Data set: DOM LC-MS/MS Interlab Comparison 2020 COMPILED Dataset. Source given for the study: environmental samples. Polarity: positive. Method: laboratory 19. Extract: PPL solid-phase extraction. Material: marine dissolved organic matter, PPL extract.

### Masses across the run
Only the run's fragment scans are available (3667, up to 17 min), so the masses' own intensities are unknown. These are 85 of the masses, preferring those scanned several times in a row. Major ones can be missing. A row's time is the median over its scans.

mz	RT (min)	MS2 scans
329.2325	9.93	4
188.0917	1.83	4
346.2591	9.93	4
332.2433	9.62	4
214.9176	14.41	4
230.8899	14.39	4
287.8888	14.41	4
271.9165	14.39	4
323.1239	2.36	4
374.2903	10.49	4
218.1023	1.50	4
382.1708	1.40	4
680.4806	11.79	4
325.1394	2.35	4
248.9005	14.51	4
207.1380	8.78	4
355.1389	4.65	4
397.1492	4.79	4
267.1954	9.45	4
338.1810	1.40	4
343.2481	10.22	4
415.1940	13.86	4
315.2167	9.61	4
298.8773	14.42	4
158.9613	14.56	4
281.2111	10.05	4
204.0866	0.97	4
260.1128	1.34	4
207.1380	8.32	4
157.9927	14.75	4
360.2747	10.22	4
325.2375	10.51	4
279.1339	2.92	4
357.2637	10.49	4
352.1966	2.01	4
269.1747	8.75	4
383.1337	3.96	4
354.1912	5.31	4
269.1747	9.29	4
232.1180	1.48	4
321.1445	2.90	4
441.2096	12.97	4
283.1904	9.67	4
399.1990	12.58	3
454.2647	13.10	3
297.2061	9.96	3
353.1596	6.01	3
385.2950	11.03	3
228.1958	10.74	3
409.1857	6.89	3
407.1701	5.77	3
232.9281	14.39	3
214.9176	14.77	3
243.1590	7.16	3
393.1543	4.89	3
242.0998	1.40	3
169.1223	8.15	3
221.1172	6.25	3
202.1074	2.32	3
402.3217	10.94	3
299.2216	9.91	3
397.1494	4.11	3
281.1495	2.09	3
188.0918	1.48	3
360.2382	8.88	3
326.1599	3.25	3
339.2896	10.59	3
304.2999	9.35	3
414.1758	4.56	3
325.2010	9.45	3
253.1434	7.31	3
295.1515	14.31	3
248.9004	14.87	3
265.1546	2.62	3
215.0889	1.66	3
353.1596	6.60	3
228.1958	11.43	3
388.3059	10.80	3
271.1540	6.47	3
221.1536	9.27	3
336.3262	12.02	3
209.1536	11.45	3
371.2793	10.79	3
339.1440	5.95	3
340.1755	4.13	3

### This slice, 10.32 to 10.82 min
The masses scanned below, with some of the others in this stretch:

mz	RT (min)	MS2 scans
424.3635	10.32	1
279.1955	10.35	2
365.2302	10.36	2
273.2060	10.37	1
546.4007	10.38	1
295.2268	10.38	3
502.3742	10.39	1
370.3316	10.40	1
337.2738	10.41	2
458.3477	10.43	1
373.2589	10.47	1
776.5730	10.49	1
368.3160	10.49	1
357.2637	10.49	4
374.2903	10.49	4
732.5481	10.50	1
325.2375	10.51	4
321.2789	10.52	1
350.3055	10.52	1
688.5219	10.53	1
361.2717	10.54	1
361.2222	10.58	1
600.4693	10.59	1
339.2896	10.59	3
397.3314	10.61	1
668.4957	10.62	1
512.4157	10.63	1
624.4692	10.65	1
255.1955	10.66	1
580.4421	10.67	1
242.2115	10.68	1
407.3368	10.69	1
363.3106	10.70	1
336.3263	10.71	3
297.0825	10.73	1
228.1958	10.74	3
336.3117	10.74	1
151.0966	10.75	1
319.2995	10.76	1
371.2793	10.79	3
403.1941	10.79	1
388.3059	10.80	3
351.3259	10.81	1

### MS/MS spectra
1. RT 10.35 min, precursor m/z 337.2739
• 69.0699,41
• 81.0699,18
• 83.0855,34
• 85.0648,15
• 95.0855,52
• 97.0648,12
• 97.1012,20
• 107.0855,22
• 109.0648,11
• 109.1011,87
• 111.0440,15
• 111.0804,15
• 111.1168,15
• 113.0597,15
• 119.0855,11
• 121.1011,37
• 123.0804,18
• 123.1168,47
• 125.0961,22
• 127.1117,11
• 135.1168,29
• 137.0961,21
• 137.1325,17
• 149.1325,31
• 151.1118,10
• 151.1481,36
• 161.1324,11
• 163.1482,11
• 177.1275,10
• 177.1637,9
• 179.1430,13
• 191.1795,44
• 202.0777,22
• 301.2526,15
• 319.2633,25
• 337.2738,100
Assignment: Ion formula C21H37O3+; adduct and structure open. Confidence 0.98.
Annotated peaks: 337.2738: precursor | 319.2633: C21H35O2+ (loss of H2O) | 301.2526: C21H33O+ (loss of 2 H2O) | 191.1795: C14H23+ (loss of C7H14O3) | 179.1430: C12H19O+ (loss of C9H18O2) | 177.1637: C13H21+ (loss of C8H16O3) | 177.1275: C12H17O+ (loss of C9H20O2) | 163.1482: C12H19+ (loss of C9H18O3) | 161.1324: C12H17+ (loss of C9H20O3) | 151.1481: C11H19+ (loss of C10H18O3) | 151.1118: C10H15O+ (loss of C11H22O2) | 149.1325: C11H17+ (loss of C10H20O3) | 137.1325: C10H17+ | 137.0961: C9H13O+ | 135.1168: C10H15+ | 127.1117: C8H15O+ | 125.0961: C8H13O+ | 123.1168: C9H15+ | 119.0855: C9H11+ | 113.0597: C6H9O2+ | 111.1168: C8H15+ | 111.0804: C7H11O+ | 111.0440: C6H7O2+ | 109.1011: C8H13+ | 109.0648: C7H9O+ | 107.0855: C8H11+ | 97.1012: C7H13+ | 97.0648: C6H9O+ | 95.0855: C7H11+ | 85.0648: C5H9O+ | 83.0855: C6H11+ | 81.0699: C6H9+ | 69.0699: C5H9+

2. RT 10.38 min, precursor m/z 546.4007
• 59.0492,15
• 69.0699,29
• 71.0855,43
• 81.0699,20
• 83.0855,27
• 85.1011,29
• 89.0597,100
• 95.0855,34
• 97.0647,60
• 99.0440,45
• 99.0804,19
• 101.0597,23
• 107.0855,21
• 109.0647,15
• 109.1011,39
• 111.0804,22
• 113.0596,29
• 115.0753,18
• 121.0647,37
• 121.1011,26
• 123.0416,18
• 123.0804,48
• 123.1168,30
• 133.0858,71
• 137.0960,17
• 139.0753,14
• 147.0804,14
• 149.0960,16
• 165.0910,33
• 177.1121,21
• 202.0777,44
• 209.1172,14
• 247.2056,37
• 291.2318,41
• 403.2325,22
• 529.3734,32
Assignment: C29H56NO8+; most likely C29H52O8 as [M+NH4]+. No structure assigned. Confidence 0.99.
Annotated peaks: 529.3734: C29H53O8+ (loss of NH3) | 403.2325: C20H35O8+ (loss of C9H21N) | 291.2318: C19H31O2+ | 247.2056: C17H27O+ | 209.1172: C12H17O3+ | 165.0910: C10H13O2+ | 149.0960: C10H13O+ | 147.0804: C10H11O+ | 139.0753: C8H11O2+ | 137.0960: C9H13O+ | 123.1168: C9H15+ | 121.0647: C8H9O+ | 115.0753: C6H11O2+ | 113.0596: C6H9O2+ | 111.0804: C7H11O+ | 109.1011: C8H13+ | 109.0647: C7H9O+ | 107.0855: C8H11+ | 101.0597: C5H9O2+ | 99.0804: C6H11O+ | 99.0440: C5H7O2+ | 97.0647: C6H9O+ | 95.0855: C7H11+ | 85.1011: C6H13+ | 83.0855: C6H11+ | 81.0699: C6H9+ | 71.0855: C5H11+ | 69.0699: C5H9+ | 59.0492: C3H7O+

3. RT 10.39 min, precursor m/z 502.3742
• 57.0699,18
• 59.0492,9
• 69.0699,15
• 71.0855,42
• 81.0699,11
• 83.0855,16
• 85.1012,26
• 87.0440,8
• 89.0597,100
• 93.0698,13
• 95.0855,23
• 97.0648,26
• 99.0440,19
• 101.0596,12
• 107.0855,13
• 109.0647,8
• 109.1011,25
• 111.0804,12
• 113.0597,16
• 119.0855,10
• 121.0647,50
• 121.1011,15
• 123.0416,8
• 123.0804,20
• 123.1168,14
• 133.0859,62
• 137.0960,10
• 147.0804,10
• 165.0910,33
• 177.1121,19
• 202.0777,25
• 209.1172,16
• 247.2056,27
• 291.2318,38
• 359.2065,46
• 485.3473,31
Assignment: Ion formula C27H52NO7+; adduct and structure open. Confidence 0.95.
Annotated peaks: 485.3473: C27H49O7+ (loss of NH3) | 359.2065: C18H31O7+ (loss of C9H21N) | 247.2056: C17H27O+ | 209.1172: C12H17O3+ | 165.0910: C10H13O2+ | 147.0804: C10H11O+ | 137.0960: C9H13O+ | 123.1168: C9H15+ | 121.0647: C8H9O+ | 119.0855: C9H11+ | 113.0597: C6H9O2+ | 111.0804: C7H11O+ | 109.1011: C8H13+ | 109.0647: C7H9O+ | 107.0855: C8H11+ | 101.0596: C5H9O2+ | 99.0440: C5H7O2+ | 97.0648: C6H9O+ | 95.0855: C7H11+ | 93.0698: C7H9+ | 87.0440: C4H7O2+ | 85.1012: C6H13+ | 83.0855: C6H11+ | 81.0699: C6H9+ | 71.0855: C5H11+ | 69.0699: C5H9+ | 59.0492: C3H7O+ | 57.0699: C4H9+

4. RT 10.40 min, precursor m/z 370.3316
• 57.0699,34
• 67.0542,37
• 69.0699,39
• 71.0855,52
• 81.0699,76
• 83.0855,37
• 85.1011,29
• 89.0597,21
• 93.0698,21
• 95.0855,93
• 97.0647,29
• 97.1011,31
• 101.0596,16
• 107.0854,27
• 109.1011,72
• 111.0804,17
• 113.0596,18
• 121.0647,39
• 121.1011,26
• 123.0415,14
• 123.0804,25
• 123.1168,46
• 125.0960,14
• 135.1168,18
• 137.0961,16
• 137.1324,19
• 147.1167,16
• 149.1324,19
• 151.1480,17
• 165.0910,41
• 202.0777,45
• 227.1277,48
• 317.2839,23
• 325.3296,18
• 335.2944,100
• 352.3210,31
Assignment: Ion formula C22H44NO3+; adduct and structure open. Confidence 0.99.
Annotated peaks: 352.3210: C22H42NO2+ (loss of H2O) | 335.2944: C22H39O2+ (loss of H2O + NH3) | 317.2839: C22H37O+ (loss of 2 H2O + NH3) | 165.0910: C10H13O2+ | 151.1480: C11H19+ | 149.1324: C11H17+ | 147.1167: C11H15+ | 137.1324: C10H17+ | 137.0961: C9H13O+ | 135.1168: C10H15+ | 125.0960: C8H13O+ | 123.1168: C9H15+ | 121.0647: C8H9O+ | 113.0596: C6H9O2+ | 111.0804: C7H11O+ | 109.1011: C8H13+ | 107.0854: C8H11+ | 101.0596: C5H9O2+ | 97.1011: C7H13+ | 97.0647: C6H9O+ | 95.0855: C7H11+ | 93.0698: C7H9+ | 85.1011: C6H13+ | 83.0855: C6H11+ | 81.0699: C6H9+ | 71.0855: C5H11+ | 69.0699: C5H9+ | 67.0542: C5H7+ | 57.0699: C4H9+

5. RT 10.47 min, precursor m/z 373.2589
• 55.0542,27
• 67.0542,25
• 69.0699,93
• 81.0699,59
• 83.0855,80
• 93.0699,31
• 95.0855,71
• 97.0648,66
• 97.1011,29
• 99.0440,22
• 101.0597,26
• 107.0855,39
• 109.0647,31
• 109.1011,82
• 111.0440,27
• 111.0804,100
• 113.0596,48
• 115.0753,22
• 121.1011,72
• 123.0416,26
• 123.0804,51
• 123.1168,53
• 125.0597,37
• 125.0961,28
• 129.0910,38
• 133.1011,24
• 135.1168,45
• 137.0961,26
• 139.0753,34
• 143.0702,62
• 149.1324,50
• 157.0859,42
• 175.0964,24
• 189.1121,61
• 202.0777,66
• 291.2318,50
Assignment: C20H37O6+; most likely C20H36O6 as [M+H]+. No structure assigned. Confidence 0.81.
Annotated peaks: 291.2318: C19H31O2+ | 189.1121: C9H17O4+ (loss of C11H20O2) | 175.0964: C8H15O4+ (loss of C12H22O2) | 157.0859: C8H13O3+ | 149.1324: C11H17+ | 143.0702: C7H11O3+ | 139.0753: C8H11O2+ | 137.0961: C9H13O+ | 135.1168: C10H15+ | 133.1011: C10H13+ | 129.0910: C7H13O2+ | 125.0961: C8H13O+ | 125.0597: C7H9O2+ | 123.1168: C9H15+ | 115.0753: C6H11O2+ | 113.0596: C6H9O2+ | 111.0804: C7H11O+ | 111.0440: C6H7O2+ | 109.1011: C8H13+ | 109.0647: C7H9O+ | 107.0855: C8H11+ | 101.0597: C5H9O2+ | 99.0440: C5H7O2+ | 97.1011: C7H13+ | 97.0648: C6H9O+ | 95.0855: C7H11+ | 93.0699: C7H9+ | 83.0855: C6H11+ | 81.0699: C6H9+ | 69.0699: C5H9+ | 67.0542: C5H7+ | 55.0542: C4H7+

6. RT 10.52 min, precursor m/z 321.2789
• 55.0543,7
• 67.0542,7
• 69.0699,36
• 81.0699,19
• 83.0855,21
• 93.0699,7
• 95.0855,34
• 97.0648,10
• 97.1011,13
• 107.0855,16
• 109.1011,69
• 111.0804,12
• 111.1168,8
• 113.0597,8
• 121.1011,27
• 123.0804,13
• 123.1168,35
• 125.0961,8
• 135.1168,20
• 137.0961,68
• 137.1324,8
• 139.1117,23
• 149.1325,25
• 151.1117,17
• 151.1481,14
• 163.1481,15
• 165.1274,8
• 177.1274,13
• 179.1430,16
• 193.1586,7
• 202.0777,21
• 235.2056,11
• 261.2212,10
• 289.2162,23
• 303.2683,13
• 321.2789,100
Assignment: Ion formula C21H37O2+; adduct and structure open. Confidence 0.98.
Annotated peaks: 321.2789: precursor | 303.2683: C21H35O+ (loss of H2O) | 261.2212: C18H29O+ (loss of C3H8O) | 235.2056: C16H27O+ (loss of C5H10O) | 193.1586: C13H21O+ (loss of C8H16O) | 179.1430: C12H19O+ (loss of C9H18O) | 177.1274: C12H17O+ (loss of C9H20O) | 165.1274: C11H17O+ (loss of C10H20O) | 163.1481: C12H19+ (loss of C9H18O2) | 151.1481: C11H19+ (loss of C10H18O2) | 151.1117: C10H15O+ (loss of C11H22O) | 149.1325: C11H17+ (loss of C10H20O2) | 139.1117: C9H15O+ (loss of C12H22O) | 137.1324: C10H17+ (loss of C11H20O2) | 137.0961: C9H13O+ (loss of C12H24O) | 135.1168: C10H15+ (loss of C11H22O2) | 125.0961: C8H13O+ (loss of C13H24O) | 123.1168: C9H15+ (loss of C12H22O2) | 113.0597: C6H9O2+ | 111.1168: C8H15+ | 111.0804: C7H11O+ | 109.1011: C8H13+ | 107.0855: C8H11+ | 97.1011: C7H13+ | 97.0648: C6H9O+ | 95.0855: C7H11+ | 93.0699: C7H9+ | 83.0855: C6H11+ | 81.0699: C6H9+ | 69.0699: C5H9+ | 67.0542: C5H7+ | 55.0543: C4H7+

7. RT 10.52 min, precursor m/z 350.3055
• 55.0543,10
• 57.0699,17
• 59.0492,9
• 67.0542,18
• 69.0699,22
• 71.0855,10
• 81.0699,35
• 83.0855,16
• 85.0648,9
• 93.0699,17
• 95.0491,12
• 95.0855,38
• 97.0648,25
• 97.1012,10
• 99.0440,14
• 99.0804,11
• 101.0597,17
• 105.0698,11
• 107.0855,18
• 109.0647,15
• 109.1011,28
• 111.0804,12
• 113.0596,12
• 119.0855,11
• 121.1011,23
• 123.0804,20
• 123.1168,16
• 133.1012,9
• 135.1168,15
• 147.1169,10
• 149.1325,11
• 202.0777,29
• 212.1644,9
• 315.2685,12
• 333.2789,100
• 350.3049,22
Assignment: Ion formula C22H40NO2+; adduct and structure open. Confidence 1.00.
Annotated peaks: 350.3049: precursor | 333.2789: C22H37O2+ (loss of NH3) | 315.2685: C22H35O+ (loss of H2O + NH3) | 212.1644: C12H22NO2+ (loss of C10H18) | 149.1325: C11H17+ | 147.1169: C11H15+ | 135.1168: C10H15+ | 133.1012: C10H13+ | 123.1168: C9H15+ | 119.0855: C9H11+ | 113.0596: C6H9O2+ | 111.0804: C7H11O+ | 109.1011: C8H13+ | 109.0647: C7H9O+ | 107.0855: C8H11+ | 105.0698: C8H9+ | 101.0597: C5H9O2+ | 99.0804: C6H11O+ | 99.0440: C5H7O2+ | 97.1012: C7H13+ | 97.0648: C6H9O+ | 95.0855: C7H11+ | 95.0491: C6H7O+ | 93.0699: C7H9+ | 85.0648: C5H9O+ | 83.0855: C6H11+ | 81.0699: C6H9+ | 71.0855: C5H11+ | 69.0699: C5H9+ | 67.0542: C5H7+ | 59.0492: C3H7O+ | 57.0699: C4H9+ | 55.0543: C4H7+

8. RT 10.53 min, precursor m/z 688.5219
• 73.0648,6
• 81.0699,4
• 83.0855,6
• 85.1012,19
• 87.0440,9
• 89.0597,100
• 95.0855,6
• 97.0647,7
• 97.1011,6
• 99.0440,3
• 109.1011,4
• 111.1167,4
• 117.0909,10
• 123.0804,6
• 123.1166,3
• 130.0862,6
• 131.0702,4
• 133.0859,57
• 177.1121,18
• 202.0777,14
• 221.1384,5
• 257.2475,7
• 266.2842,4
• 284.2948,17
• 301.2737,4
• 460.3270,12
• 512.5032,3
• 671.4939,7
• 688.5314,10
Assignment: Ion formula C34H74NO12+; adduct and structure open. Confidence 0.98. Class: Organooxygen compounds.
Annotated peaks: 671.4939: C34H71O12+ (loss of NH3) | 301.2737: C18H37O3+ | 284.2948: C18H38NO+ | 257.2475: C16H33O2+ | 221.1384: C10H21O5+ | 177.1121: C8H17O4+ | 133.0859: C6H13O3+ | 131.0702: C6H11O3+ | 117.0909: C6H13O2+ | 109.1011: C8H13+ | 97.1011: C7H13+ | 97.0647: C6H9O+ | 95.0855: C7H11+ | 89.0597: C4H9O2+ | 87.0440: C4H7O2+ | 85.1012: C6H13+ | 83.0855: C6H11+ | 73.0648: C4H9O+

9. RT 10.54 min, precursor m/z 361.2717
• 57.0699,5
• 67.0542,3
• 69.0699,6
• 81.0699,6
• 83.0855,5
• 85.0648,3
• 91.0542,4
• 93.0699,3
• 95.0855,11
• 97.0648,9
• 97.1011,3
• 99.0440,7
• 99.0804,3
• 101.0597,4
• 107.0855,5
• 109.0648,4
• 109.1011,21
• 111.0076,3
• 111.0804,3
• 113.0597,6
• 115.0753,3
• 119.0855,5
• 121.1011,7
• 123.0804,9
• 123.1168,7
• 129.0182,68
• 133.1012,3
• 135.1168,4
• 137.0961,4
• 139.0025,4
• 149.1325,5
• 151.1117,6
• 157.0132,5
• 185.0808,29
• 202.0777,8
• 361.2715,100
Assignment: Ion formula C21H38NaO3+; adduct and structure open. Another ion of the same compound would help confirm this.

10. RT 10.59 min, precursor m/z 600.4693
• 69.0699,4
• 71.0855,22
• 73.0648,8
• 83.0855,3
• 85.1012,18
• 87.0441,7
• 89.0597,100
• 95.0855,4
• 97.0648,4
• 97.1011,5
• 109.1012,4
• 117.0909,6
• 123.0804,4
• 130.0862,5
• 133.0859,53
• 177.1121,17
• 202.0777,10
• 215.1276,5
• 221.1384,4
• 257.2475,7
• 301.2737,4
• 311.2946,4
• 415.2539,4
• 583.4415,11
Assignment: Ion formula C30H66NO10+; adduct and structure open. Confidence 1.00.
Annotated peaks: 583.4415: C30H63O10+ (loss of NH3) | 311.2946: C20H39O2+ | 301.2737: C18H37O3+ | 257.2475: C16H33O2+ | 215.1276: C11H19O4+ | 177.1121: C8H17O4+ | 133.0859: C6H13O3+ | 117.0909: C6H13O2+ | 109.1012: C8H13+ | 97.1011: C7H13+ | 95.0855: C7H11+ | 89.0597: C4H9O2+ | 87.0441: C4H7O2+ | 85.1012: C6H13+ | 73.0648: C4H9O+ | 71.0855: C5H11+

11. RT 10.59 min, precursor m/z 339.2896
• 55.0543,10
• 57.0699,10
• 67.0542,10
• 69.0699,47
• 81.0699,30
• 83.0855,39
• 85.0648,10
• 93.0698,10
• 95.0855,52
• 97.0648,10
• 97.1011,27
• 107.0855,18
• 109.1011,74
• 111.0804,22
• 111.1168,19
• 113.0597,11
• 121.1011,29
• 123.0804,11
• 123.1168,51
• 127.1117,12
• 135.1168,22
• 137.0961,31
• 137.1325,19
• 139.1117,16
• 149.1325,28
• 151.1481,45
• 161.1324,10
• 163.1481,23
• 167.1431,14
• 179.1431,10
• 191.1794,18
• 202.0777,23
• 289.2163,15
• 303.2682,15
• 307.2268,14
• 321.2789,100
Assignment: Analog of FA 18:1; mass difference +56.0262, +C3H4O. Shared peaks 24, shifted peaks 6. Likely C21H38O3, observed as [M+H]+. The scaffold is a hypothesis.
Annotated peaks: 321.2789: C21H37O2+ (loss of H2O) | 303.2682: C21H35O+ (loss of 2 H2O) | 191.1794: C14H23+ (loss of C7H16O3) | 179.1431: C12H19O+ (loss of C9H20O2) | 167.1431: C11H19O+ (loss of C10H20O2) | 163.1481: C12H19+ (loss of C9H20O3) | 151.1481: C11H19+ (loss of C10H20O3) | 149.1325: C11H17+ (loss of C10H22O3) | 139.1117: C9H15O+ | 137.1325: C10H17+ | 137.0961: C9H13O+ | 135.1168: C10H15+ | 127.1117: C8H15O+ | 123.1168: C9H15+ | 111.1168: C8H15+ | 111.0804: C7H11O+ | 109.1011: C8H13+ | 107.0855: C8H11+ | 97.1011: C7H13+ | 97.0648: C6H9O+ | 95.0855: C7H11+ | 93.0698: C7H9+ | 85.0648: C5H9O+ | 83.0855: C6H11+ | 81.0699: C6H9+ | 69.0699: C5H9+ | 67.0542: C5H7+ | 57.0699: C4H9+ | 55.0543: C4H7+

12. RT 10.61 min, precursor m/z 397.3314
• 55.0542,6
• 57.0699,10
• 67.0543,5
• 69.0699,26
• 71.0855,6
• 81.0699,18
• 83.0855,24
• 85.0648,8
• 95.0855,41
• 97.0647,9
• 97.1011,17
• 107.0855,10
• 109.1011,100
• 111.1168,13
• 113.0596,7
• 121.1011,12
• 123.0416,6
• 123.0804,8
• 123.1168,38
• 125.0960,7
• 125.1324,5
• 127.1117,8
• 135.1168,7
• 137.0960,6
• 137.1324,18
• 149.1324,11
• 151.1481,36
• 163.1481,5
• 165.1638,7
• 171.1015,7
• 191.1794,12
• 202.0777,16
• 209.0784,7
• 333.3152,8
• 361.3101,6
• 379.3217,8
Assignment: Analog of FA 22:1; mass difference +58.0055, +C2H2O2. 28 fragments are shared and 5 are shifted. So [M+H]+ of C24H44O4. The formula is firmer than the structure.
Annotated peaks: 379.3217: C24H43O3+ (loss of H2O) | 361.3101: C24H41O2+ (loss of 2 H2O) | 191.1794: C14H23+ | 171.1015: C9H15O3+ | 165.1638: C12H21+ | 163.1481: C12H19+ | 151.1481: C11H19+ | 149.1324: C11H17+ | 137.1324: C10H17+ | 135.1168: C10H15+ | 127.1117: C8H15O+ | 125.1324: C9H17+ | 125.0960: C8H13O+ | 123.1168: C9H15+ | 113.0596: C6H9O2+ | 111.1168: C8H15+ | 109.1011: C8H13+ | 107.0855: C8H11+ | 97.1011: C7H13+ | 97.0647: C6H9O+ | 95.0855: C7H11+ | 85.0648: C5H9O+ | 83.0855: C6H11+ | 81.0699: C6H9+ | 71.0855: C5H11+ | 69.0699: C5H9+ | 67.0543: C5H7+ | 57.0699: C4H9+ | 55.0542: C4H7+

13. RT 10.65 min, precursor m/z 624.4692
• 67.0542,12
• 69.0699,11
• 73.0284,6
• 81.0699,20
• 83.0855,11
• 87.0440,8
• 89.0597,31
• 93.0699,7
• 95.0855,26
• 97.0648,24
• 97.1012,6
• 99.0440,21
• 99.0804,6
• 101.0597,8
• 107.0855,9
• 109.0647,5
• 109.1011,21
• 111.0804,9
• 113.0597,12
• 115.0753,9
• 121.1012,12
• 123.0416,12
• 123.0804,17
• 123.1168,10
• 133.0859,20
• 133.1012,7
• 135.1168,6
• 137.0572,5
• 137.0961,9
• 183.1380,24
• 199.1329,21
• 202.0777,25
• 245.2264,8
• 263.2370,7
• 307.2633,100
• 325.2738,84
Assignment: C32H66NO10+; most likely C32H62O10 as [M+NH4]+. No structure assigned. Confidence 0.95.
Annotated peaks: 325.2738: C20H37O3+ | 307.2633: C20H35O2+ | 263.2370: C18H31O+ | 245.2264: C18H29+ | 199.1329: C11H19O3+ | 183.1380: C11H19O2+ | 137.0961: C9H13O+ | 135.1168: C10H15+ | 133.1012: C10H13+ | 133.0859: C6H13O3+ | 123.1168: C9H15+ | 115.0753: C6H11O2+ | 113.0597: C6H9O2+ | 111.0804: C7H11O+ | 109.1011: C8H13+ | 109.0647: C7H9O+ | 107.0855: C8H11+ | 101.0597: C5H9O2+ | 99.0804: C6H11O+ | 99.0440: C5H7O2+ | 97.1012: C7H13+ | 97.0648: C6H9O+ | 95.0855: C7H11+ | 93.0699: C7H9+ | 89.0597: C4H9O2+ | 87.0440: C4H7O2+ | 83.0855: C6H11+ | 81.0699: C6H9+ | 73.0284: C3H5O2+ | 69.0699: C5H9+ | 67.0542: C5H7+

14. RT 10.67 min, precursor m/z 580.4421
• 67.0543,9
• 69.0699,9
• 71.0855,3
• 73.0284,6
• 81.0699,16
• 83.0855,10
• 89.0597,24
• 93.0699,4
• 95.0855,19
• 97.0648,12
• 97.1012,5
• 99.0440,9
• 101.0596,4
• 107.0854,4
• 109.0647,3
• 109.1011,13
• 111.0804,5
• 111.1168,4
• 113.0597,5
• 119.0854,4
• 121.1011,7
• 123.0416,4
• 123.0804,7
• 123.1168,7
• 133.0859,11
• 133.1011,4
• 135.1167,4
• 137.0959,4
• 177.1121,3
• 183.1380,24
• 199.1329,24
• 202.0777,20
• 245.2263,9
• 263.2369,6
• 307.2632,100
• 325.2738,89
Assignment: C30H62NO9+; most likely C30H58O9 as [M+NH4]+. No structure assigned. Confidence 0.94.
Annotated peaks: 307.2632: C20H35O2+ | 263.2369: C18H31O+ | 245.2263: C18H29+ | 199.1329: C11H19O3+ | 183.1380: C11H19O2+ | 135.1167: C10H15+ | 133.1011: C10H13+ | 133.0859: C6H13O3+ | 123.1168: C9H15+ | 113.0597: C6H9O2+ | 111.0804: C7H11O+ | 109.1011: C8H13+ | 107.0854: C8H11+ | 99.0440: C5H7O2+ | 97.1012: C7H13+ | 97.0648: C6H9O+ | 95.0855: C7H11+ | 93.0699: C7H9+ | 89.0597: C4H9O2+ | 83.0855: C6H11+ | 81.0699: C6H9+ | 73.0284: C3H5O2+ | 69.0699: C5H9+ | 67.0543: C5H7+
Candidates for C30H58O9 [M+NH4]+, with the chance of each: CCCCCCC(O)CC=CCCCCCCCC(=O)OCCOCCOCCOCCOCCOCCO (in silico) (0.09) | CCCCCCCCC1OC1CCCCCCCC(=O)OCCOCCOCCOCCOCCOCCO (in silico) (0.03) | other (0.88)

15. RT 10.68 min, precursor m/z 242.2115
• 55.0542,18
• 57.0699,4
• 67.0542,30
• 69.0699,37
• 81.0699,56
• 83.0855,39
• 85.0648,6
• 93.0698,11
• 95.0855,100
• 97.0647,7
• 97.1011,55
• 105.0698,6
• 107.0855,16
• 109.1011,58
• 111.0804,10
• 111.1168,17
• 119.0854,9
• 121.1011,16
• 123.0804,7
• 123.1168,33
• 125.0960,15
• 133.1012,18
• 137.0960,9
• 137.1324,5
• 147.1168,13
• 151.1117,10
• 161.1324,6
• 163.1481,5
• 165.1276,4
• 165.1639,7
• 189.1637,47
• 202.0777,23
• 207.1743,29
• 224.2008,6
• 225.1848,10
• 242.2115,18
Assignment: Ion formula C14H28NO2+; adduct and structure open. Confidence 1.00.
Annotated peaks: 242.2115: precursor | 225.1848: C14H25O2+ (loss of NH3) | 224.2008: C14H26NO+ (loss of H2O) | 207.1743: C14H23O+ (loss of H2O + NH3) | 189.1637: C14H21+ (loss of 2 H2O + NH3) | 165.1639: C12H21+ (loss of C2H7NO2) | 165.1276: C11H17O+ | 163.1481: C12H19+ | 161.1324: C12H17+ | 147.1168: C11H15+ | 137.1324: C10H17+ (loss of C4H11NO2) | 133.1012: C10H13+ | 125.0960: C8H13O+ (loss of C6H15NO) | 123.1168: C9H15+ (loss of C5H13NO2) | 119.0854: C9H11+ | 111.1168: C8H15+ (loss of C6H13NO2) | 111.0804: C7H11O+ (loss of C7H17NO) | 109.1011: C8H13+ (loss of C6H15NO2) | 107.0855: C8H11+ | 105.0698: C8H9+ | 97.1011: C7H13+ (loss of C7H15NO2) | 97.0647: C6H9O+ (loss of C8H19NO) | 95.0855: C7H11+ (loss of C7H17NO2) | 93.0698: C7H9+ | 85.0648: C5H9O+ (loss of C9H19NO) | 83.0855: C6H11+ (loss of C8H17NO2) | 81.0699: C6H9+ (loss of C8H19NO2) | 69.0699: C5H9+ (loss of C9H19NO2) | 67.0542: C5H7+ (loss of C9H21NO2) | 57.0699: C4H9+ (loss of C10H19NO2) | 55.0542: C4H7+ (loss of C10H21NO2)

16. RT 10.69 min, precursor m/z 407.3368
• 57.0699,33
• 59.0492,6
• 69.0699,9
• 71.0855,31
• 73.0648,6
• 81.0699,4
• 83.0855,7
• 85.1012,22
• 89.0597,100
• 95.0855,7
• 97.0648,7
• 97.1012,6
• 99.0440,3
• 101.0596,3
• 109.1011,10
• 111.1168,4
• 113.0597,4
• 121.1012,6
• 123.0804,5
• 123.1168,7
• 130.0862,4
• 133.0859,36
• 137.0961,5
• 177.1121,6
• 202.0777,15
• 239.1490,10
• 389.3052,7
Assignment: Formula C22H46O6, ion [M+H]+. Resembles Laureth-5 (CCCCCCCCCCCCOCCOCCOCCOCCOCCO) but not peak for peak; possibly an isomer. The spectrum does not place double bonds or branches.
Annotated peaks: 239.1490: C10H23O6+ (loss of C12H24) | 111.1168: C8H15+ | 97.1012: C7H13+ | 85.1012: C6H13+ | 83.0855: C6H11+ | 73.0648: C4H9O+ | 71.0855: C5H11+ | 69.0699: C5H9+ | 57.0699: C4H9+

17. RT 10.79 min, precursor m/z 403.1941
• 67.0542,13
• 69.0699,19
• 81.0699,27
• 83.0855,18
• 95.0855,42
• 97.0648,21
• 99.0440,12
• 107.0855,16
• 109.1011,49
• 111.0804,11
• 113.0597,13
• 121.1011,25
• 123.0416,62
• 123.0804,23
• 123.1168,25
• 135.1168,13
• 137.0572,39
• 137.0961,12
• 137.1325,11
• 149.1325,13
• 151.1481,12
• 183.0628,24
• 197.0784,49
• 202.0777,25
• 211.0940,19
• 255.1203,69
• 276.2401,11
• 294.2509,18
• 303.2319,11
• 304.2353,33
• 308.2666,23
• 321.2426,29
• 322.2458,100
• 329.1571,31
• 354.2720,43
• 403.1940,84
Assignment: Low-mass fragments fit 151.1481 C11H19+, 149.1325 C11H17+, 137.1325 C10H17+, 137.0961 C9H13O+, 135.1168 C10H15+, 123.1168 C9H15+, 113.0597 C6H9O2+, 111.0804 C7H11O+, 109.1011 C8H13+, 107.0855 C8H11+, 99.0440 C5H7O2+, 97.0648 C6H9O+, 95.0855 C7H11+, 83.0855 C6H11+, 81.0699 C6H9+, 69.0699 C5H9+, 67.0542 C5H7+.

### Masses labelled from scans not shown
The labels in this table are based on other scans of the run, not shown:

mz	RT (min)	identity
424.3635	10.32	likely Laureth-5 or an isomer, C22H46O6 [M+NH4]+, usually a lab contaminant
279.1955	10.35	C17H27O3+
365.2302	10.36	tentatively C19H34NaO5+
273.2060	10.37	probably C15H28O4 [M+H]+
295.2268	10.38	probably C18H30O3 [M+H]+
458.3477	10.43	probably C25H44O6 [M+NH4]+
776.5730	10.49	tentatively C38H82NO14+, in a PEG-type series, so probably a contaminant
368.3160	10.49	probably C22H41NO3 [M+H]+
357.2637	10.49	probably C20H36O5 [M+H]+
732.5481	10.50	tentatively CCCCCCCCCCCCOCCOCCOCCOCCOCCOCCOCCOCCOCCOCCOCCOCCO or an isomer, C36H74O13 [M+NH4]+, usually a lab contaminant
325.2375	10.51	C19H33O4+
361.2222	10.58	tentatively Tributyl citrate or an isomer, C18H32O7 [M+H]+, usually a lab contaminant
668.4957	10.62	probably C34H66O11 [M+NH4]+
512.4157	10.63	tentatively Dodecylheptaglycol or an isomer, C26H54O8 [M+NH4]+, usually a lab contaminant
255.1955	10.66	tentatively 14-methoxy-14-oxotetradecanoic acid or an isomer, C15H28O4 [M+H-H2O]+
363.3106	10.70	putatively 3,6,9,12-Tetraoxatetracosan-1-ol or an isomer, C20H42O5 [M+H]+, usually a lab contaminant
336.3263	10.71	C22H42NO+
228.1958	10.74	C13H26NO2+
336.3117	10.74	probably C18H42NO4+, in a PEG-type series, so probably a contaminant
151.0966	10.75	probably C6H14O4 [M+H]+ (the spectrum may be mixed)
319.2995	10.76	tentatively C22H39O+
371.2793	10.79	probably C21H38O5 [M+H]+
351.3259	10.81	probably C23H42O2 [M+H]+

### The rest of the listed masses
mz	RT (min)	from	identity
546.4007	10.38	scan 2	probably C29H52O8 [M+NH4]+
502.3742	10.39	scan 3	C27H52NO7+
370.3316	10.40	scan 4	C22H44NO3+
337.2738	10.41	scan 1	C21H37O3+
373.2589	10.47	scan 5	probably C20H36O6 [M+H]+
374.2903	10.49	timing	probably [M+NH4]+ of the molecule that gives 357.2637 (C20H36O5)
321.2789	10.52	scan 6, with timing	probably [M+H-H2O]+ of the molecule that gives 339.2896 (C21H38O3)
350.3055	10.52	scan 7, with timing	probably [M+H-H2O]+ of the molecule that gives 368.3160 (C22H41NO3)
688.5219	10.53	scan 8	C34H74NO12+, in a PEG-type series, so probably a contaminant
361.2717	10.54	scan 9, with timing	probably [M+Na]+ of the molecule that gives 339.2896 (C21H38O3)
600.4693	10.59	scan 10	C30H66NO10+, in a PEG-type series, so probably a contaminant
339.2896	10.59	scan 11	probably C21H38O3 [M+H]+
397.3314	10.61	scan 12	probably C24H44O4 [M+H]+
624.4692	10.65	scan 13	probably C32H62O10 [M+NH4]+
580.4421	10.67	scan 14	probably C30H58O9 [M+NH4]+
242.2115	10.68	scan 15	C14H28NO2+
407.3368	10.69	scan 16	tentatively Laureth-5 or an isomer, C22H46O6 [M+H]+, usually a lab contaminant
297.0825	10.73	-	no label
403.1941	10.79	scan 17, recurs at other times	no label (perhaps background, or a peak's tail)
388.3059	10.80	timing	probably [M+NH4]+ of the molecule that gives 371.2793 (C21H38O5)

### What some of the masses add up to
- At 10.49 min, 2 masses probably come from one molecule, C22H41NO3: 368.3160 [M+H]+ and 350.3055 [M+H-H2O]+.
- At 10.49 min, 2 masses probably come from one molecule, C20H36O5: 357.2637 [M+H]+ and 374.2903 [M+NH4]+.
- At 10.59 min, 3 masses probably come from one molecule, C21H38O3: 339.2896 [M+H]+, 361.2717 [M+Na]+ and 321.2789 [M+H-H2O]+.
- At 10.79 min, 2 masses probably come from one molecule, C21H38O5: 371.2793 [M+H]+ and 388.3059 [M+NH4]+.